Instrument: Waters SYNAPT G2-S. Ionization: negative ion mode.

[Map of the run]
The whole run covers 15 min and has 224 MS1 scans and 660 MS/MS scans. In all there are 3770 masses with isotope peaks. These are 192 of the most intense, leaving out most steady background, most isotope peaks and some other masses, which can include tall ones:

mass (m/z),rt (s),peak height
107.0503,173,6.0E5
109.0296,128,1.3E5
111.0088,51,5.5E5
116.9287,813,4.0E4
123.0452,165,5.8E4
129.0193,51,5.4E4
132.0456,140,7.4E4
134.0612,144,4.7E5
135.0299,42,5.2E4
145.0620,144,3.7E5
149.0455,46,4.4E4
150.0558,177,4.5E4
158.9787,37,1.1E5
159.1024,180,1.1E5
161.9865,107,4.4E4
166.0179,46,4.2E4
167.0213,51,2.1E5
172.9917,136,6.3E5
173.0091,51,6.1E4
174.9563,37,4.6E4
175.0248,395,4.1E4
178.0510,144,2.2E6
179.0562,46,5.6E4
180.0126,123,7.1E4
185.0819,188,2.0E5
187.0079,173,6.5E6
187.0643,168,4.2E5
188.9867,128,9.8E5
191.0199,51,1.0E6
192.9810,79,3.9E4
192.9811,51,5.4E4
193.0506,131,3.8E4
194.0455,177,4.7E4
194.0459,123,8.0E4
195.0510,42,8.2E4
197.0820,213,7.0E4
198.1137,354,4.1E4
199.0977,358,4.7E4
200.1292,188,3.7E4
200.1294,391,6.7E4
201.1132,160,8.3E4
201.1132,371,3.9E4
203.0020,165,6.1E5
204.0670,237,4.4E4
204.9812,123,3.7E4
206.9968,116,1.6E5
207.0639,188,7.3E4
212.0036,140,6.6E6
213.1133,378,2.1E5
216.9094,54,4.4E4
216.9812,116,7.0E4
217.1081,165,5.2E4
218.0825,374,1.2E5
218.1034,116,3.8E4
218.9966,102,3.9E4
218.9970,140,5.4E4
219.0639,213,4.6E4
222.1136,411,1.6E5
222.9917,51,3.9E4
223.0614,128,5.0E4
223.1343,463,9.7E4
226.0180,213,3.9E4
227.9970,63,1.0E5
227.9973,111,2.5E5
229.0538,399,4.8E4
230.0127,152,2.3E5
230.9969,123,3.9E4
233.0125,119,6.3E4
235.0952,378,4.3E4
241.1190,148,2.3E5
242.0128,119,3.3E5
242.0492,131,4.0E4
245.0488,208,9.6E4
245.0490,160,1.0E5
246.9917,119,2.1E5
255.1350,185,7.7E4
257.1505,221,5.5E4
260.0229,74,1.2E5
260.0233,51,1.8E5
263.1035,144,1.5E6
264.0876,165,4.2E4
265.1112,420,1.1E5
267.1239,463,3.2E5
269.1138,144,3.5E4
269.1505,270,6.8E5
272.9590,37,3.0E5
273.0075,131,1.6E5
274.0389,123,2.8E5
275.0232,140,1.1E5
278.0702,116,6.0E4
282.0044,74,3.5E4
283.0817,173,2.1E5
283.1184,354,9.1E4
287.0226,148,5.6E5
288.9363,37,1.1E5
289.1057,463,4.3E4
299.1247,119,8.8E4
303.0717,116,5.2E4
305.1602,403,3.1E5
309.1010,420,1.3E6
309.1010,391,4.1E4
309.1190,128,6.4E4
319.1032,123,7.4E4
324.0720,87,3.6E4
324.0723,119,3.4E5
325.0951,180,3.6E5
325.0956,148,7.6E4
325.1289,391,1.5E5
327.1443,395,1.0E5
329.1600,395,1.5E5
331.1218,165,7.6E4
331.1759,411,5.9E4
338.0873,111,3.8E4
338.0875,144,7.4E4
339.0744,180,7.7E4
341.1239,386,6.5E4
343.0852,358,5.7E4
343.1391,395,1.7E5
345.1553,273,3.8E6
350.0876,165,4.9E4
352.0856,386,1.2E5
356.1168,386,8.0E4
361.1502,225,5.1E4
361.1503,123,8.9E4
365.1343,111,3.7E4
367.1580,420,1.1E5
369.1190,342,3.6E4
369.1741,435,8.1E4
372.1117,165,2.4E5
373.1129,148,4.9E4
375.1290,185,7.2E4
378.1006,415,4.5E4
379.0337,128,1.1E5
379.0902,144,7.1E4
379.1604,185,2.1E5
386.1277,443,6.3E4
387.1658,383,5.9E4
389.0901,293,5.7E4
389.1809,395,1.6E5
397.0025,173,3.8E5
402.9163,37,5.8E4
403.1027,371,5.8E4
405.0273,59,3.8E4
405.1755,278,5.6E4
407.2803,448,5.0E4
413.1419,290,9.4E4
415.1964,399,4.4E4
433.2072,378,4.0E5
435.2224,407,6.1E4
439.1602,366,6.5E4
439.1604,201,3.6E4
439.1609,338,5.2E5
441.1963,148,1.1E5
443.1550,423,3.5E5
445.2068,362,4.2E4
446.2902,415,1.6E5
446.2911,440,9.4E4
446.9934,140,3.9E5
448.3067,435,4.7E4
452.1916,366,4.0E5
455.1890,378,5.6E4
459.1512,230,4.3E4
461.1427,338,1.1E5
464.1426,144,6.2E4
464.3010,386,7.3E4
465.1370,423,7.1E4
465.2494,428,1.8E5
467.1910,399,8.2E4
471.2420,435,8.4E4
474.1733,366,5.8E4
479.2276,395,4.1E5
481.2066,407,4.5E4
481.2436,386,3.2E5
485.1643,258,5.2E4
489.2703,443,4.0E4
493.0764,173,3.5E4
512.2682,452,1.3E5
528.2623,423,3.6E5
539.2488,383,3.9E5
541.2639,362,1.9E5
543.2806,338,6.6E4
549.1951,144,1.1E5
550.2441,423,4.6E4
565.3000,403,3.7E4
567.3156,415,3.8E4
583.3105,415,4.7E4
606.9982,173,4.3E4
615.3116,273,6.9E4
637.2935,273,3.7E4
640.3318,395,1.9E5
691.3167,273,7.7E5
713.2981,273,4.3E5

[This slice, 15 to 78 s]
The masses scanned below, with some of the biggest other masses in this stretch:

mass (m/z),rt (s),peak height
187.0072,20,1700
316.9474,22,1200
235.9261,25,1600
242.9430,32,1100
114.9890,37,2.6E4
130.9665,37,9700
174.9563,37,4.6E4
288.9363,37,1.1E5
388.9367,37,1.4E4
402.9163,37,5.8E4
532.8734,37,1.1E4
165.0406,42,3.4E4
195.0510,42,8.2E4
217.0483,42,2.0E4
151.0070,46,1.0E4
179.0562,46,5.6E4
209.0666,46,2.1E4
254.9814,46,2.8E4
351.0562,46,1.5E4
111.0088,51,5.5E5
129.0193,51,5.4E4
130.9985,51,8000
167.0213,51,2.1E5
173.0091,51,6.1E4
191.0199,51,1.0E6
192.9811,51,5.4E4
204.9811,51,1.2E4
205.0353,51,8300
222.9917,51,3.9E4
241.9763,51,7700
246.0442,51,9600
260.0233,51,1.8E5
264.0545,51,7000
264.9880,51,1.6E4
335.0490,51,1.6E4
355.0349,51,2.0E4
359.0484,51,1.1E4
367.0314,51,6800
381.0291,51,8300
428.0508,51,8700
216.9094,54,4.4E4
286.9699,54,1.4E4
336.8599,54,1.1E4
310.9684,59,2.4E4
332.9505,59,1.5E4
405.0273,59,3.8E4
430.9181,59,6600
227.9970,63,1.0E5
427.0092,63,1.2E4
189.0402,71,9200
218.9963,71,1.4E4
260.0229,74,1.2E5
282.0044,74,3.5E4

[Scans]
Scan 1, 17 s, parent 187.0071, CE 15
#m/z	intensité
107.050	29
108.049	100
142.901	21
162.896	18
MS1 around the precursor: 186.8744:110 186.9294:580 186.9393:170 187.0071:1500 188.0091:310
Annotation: The ion is C7H7O4S-. This scan alone may not settle the call. Some main peaks are unassigned, so the spectrum may be mixed.

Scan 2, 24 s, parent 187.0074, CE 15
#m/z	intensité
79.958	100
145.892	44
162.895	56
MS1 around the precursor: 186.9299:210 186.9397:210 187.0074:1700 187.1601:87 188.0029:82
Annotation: Best ion formula, uncertain: C7H7O4S-.

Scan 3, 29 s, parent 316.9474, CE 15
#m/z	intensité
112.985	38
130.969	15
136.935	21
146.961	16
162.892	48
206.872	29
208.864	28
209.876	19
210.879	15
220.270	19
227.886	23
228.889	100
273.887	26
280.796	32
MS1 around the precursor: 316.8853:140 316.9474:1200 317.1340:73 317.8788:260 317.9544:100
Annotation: Reads as inorganic or metal-containing ion. This scan alone may not settle the call.

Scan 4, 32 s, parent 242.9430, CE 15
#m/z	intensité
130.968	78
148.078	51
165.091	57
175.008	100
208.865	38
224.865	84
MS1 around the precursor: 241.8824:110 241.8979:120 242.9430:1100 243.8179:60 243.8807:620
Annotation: Reads as inorganic or metal-containing ion. This scan alone may not settle the call.

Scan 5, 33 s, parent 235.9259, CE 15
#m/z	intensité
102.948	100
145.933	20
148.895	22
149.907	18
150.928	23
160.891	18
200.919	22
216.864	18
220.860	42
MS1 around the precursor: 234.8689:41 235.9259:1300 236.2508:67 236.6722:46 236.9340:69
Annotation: Reads as inorganic or metal-containing ion. This scan alone may not settle the call.

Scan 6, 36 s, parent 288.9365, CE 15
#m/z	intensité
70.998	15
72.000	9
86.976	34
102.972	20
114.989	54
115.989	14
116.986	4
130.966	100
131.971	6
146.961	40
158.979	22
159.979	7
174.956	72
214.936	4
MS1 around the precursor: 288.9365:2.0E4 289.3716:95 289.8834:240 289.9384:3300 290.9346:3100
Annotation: Reads as inorganic or metal-containing ion.

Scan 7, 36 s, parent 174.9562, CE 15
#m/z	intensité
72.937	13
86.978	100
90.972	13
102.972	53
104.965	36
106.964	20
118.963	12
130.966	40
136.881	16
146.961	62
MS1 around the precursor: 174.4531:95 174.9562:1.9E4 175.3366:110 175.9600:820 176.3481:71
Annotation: Reads as inorganic or metal-containing ion.

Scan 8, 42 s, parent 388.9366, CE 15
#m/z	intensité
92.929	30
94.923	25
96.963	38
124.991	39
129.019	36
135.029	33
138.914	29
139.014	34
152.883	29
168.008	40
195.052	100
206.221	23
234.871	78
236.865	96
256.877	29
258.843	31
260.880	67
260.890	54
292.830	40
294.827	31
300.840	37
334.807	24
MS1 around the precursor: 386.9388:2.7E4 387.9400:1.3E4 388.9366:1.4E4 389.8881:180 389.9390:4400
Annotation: Fragments with one fitting formula: 139.014 C5H3N2O3-.

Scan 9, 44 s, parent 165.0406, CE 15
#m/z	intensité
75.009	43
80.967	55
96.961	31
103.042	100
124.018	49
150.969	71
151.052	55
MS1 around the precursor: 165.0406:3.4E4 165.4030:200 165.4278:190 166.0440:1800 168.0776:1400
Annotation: The ion is C5H9O6-. Some main peaks are unassigned, so the spectrum may be mixed.

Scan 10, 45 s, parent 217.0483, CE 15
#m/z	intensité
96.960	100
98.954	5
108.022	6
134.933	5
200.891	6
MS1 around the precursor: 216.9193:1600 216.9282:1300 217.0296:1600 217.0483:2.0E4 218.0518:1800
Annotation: Reads as inorganic or metal-containing ion.

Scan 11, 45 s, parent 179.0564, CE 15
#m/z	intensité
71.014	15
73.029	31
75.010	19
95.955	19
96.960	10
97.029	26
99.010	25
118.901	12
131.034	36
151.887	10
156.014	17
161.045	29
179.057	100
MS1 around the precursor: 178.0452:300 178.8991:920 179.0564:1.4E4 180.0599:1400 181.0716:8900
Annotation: Ion C6H11O6-, likely [M-H]- of C6H12O6; structure open.
Peak formulas, by exact mass:
  179.057 C6H11O6- (precursor)
  161.045 C6H9O5- (H2O lost)
  131.034 C5H7O4- (CH4O2 lost)
  99.010 C4H3O3-
  97.029 C5H5O2-
  75.010 C2H3O3-
  73.029 C3H5O2-
  71.014 C3H3O2-
Candidates for C6H12O6 [M-H]-, with the chance of each:
  29% 2,3,4,5-tetrahydroxyhexanoic acid, CC(O)C(O)C(O)C(O)C(=O)O
  4% O=C(O)C(CO)C(O)C(O)CO (in silico)
  4% 2-hydroperoxy-3,4,5-trihydroxyhexanal, CC(O)C(O)C(O)C(C=O)OO
  63% none of these

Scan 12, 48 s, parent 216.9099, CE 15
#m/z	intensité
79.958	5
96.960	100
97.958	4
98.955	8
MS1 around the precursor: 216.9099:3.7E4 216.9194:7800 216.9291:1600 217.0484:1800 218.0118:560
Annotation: Reads as inorganic or metal-containing ion. This scan alone may not settle the call.

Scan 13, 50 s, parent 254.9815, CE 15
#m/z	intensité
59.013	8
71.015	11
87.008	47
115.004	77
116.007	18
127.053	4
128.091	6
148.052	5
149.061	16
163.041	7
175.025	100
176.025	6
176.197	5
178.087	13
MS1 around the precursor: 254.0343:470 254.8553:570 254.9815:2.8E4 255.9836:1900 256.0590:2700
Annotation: Ion C6H7O9S-, likely [M-H]- of C6H8O9S; structure open.
Peak formulas, by exact mass:
  175.025 C6H7O6- (SO3 lost)
  115.004 C4H3O4-
  87.008 C3H3O3-
  71.015 C3H3O2-
  59.013 C2H3O2-
Candidates for C6H8O9S [M-H]-, with the chance of each:
  30% ascorbic acid 2-sulfate, O=C1OC(C(O)CO)C(O)=C1OS(=O)(=O)O
  20% Ascorbic acid 3-sulfate, O=C1OC(C(O)CO)C(OS(=O)(=O)O)=C1O
  50% none of these

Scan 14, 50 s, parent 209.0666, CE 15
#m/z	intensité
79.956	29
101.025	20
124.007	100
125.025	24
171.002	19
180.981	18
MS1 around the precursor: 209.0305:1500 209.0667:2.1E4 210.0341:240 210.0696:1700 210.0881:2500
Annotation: Best ion formula, uncertain: C7H13O7-. Another ion of the same compound would help confirm this. Some main peaks are unassigned, so the spectrum may be mixed.

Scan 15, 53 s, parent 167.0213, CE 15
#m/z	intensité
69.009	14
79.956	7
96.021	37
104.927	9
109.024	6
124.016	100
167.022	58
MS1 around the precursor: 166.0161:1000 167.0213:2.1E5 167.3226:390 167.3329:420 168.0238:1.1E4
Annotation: The ion is C5H3N4O3-.
Peak formulas, by exact mass:
  167.022 C5H3N4O3- (precursor)
  124.016 C4H2N3O2- (HNCO lost)
  96.021 C3H2N3O- (C2HNO2 lost)
  69.009 C2HN2O- (C3H2N2O2 lost)

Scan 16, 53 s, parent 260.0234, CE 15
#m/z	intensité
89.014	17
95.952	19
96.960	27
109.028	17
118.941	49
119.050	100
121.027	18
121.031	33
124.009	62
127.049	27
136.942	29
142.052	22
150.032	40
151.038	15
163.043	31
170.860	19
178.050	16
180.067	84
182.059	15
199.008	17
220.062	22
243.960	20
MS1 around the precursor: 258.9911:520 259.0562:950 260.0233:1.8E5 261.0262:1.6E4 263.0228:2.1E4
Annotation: Best ion formula, uncertain: C9H10NO6S-.
Peak formulas, by exact mass:
  199.008 C8H7O4S- (CH3NO2 lost)
  180.067 C9H10NO3- (SO3 lost)
  178.050 C9H8NO3- (H2O3S lost)
  142.052 C6H8NO3-
  121.031 C7H5O2-
  119.050 C8H7O-
  109.028 C6H5O2-
  96.960 HO4S-

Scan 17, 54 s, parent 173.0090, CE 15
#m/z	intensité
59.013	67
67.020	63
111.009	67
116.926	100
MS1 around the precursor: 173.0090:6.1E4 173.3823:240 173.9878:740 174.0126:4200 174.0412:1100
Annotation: Ion C6H5O6-, likely [M-H]- of C6H6O6; structure open.
Peak formulas, by exact mass:
  111.009 C5H3O3- (CH2O3 lost)
  67.020 C4H3O-
  59.013 C2H3O2-
Candidates for C6H6O6 [M-H]-, with the chance of each:
  18% 2-hydroxy-2-(2-hydroxyethynyl)butanedioic acid, O=C(O)CC(O)(C#CO)C(=O)O
  3% 3,4-dihydroxy-2-(2-hydroxyacetyl)-2H-furan-5-one, O=C1OC(C(=O)CO)C(O)=C1O (in silico)
  3% O=C1C=C(O)OC(C(=O)O)C1O (in silico)
  76% none of these

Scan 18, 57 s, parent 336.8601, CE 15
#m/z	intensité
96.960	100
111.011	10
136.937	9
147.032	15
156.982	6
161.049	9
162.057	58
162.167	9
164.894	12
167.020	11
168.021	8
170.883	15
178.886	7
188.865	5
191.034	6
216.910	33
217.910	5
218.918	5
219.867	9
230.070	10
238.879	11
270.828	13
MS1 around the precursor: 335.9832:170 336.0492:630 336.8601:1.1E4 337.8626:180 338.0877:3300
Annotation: Reads as inorganic or metal-containing ion. This scan alone may not settle the call.

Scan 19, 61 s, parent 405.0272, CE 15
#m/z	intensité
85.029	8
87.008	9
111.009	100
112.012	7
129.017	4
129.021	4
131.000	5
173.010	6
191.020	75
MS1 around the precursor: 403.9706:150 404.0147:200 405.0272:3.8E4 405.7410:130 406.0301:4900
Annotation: Fragments with one fitting formula: 87.008 C3H3O3-, 85.029 C4H5O2-. Formula candidates: C12H14N4O8PS-, score 0.11.

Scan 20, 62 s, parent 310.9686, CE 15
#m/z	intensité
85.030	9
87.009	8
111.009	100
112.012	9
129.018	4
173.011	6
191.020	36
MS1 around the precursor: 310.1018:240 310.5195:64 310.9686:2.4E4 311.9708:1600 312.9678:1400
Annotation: Fragments with one fitting formula: 87.009 C3H3O3-, 85.030 C4H5O2-. Formula candidates: C8H7O11S-, score 0.15.

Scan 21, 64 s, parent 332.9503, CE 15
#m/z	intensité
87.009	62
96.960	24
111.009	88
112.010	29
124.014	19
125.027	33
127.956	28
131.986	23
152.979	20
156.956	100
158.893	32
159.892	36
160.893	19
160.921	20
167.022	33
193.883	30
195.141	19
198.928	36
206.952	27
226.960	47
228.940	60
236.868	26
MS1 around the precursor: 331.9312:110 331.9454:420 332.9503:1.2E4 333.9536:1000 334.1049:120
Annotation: Fragments with one fitting formula: 111.009 C5H3O3-, 87.009 C3H3O3-.

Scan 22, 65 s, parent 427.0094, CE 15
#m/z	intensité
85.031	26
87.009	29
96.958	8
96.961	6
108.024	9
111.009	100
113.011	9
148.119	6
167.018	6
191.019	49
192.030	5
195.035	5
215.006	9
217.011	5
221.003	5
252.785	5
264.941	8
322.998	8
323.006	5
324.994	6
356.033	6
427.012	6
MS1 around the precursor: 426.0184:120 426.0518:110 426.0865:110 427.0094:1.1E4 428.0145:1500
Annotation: Fragments with one fitting formula: 87.009 C3H3O3-, 85.031 C4H5O2-.

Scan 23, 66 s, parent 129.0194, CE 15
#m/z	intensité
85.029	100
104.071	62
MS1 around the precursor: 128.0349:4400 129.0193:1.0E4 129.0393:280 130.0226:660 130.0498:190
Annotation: The ion is C5H5O4-. This scan alone may not settle the call.
Peak formulas, by exact mass:
  85.029 C4H5O2- (CO2 lost)

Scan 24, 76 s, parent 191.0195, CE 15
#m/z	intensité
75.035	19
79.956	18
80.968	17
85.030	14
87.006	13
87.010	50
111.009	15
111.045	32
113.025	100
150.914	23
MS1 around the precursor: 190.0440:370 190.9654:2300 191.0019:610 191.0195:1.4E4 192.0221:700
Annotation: The ion is C6H7O7-.
Peak formulas, by exact mass:
  113.025 C5H5O3- (CH2O4 lost)
  111.009 C5H3O3- (CH4O4 lost)
  87.010 C3H3O3-
  85.030 C4H5O2-
Candidates for C6H8O7 [M-H]-, with the chance of each:
  45% Citric acid, O=C(O)CC(O)(CC(=O)O)C(=O)O
  9% 2-(dioxiran-3-ylmethyl)-2-hydroxybutanedioic acid, O=C(O)CC(O)(CC1OO1)C(=O)O
  7% 3-carbonoperoxoylpentanedioic acid, O=C(O)CC(CC(=O)O)C(=O)OO
  39% none of these

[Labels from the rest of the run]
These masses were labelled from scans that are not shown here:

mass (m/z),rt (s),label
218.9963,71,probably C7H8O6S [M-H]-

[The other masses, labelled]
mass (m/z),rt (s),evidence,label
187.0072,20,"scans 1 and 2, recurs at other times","probably C7H7O4S- (the spectrum may be mixed) (perhaps background, or a peak's tail)"
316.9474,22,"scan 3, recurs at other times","probably an inorganic or metal-containing ion (perhaps background, or a peak's tail)"
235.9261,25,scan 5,probably an inorganic or metal-containing ion
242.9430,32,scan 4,probably an inorganic or metal-containing ion
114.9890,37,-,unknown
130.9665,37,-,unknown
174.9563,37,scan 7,probably an inorganic or metal-containing ion
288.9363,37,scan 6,probably an inorganic or metal-containing ion
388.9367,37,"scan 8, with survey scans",probably an isotope peak of 386.9387
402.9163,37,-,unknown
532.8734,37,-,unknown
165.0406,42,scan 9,probably C5H9O6- (the spectrum may be mixed)
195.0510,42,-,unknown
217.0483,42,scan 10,probably an inorganic or metal-containing ion
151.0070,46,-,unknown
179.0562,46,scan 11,probably C6H12O6 [M-H]-
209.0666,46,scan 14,tentatively C7H13O7- (the spectrum may be mixed)
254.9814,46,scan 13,probably C6H8O9S [M-H]-
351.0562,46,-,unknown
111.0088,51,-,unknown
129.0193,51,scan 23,probably C5H5O4-
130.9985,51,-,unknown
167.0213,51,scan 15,C5H3N4O3-
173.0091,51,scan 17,probably C6H6O6 [M-H]-
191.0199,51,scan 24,C6H7O7-
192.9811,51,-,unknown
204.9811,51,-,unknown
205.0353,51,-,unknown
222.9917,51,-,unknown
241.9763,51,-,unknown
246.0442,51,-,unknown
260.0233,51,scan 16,tentatively C9H10NO6S-
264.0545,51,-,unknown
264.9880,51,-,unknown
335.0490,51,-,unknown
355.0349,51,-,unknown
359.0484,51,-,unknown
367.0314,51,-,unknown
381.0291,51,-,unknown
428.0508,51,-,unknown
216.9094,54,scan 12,probably an inorganic or metal-containing ion
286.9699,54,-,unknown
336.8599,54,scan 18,probably an inorganic or metal-containing ion
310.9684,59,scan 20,unknown
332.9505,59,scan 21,unknown
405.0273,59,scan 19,unknown
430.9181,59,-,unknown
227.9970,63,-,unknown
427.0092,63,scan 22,unknown
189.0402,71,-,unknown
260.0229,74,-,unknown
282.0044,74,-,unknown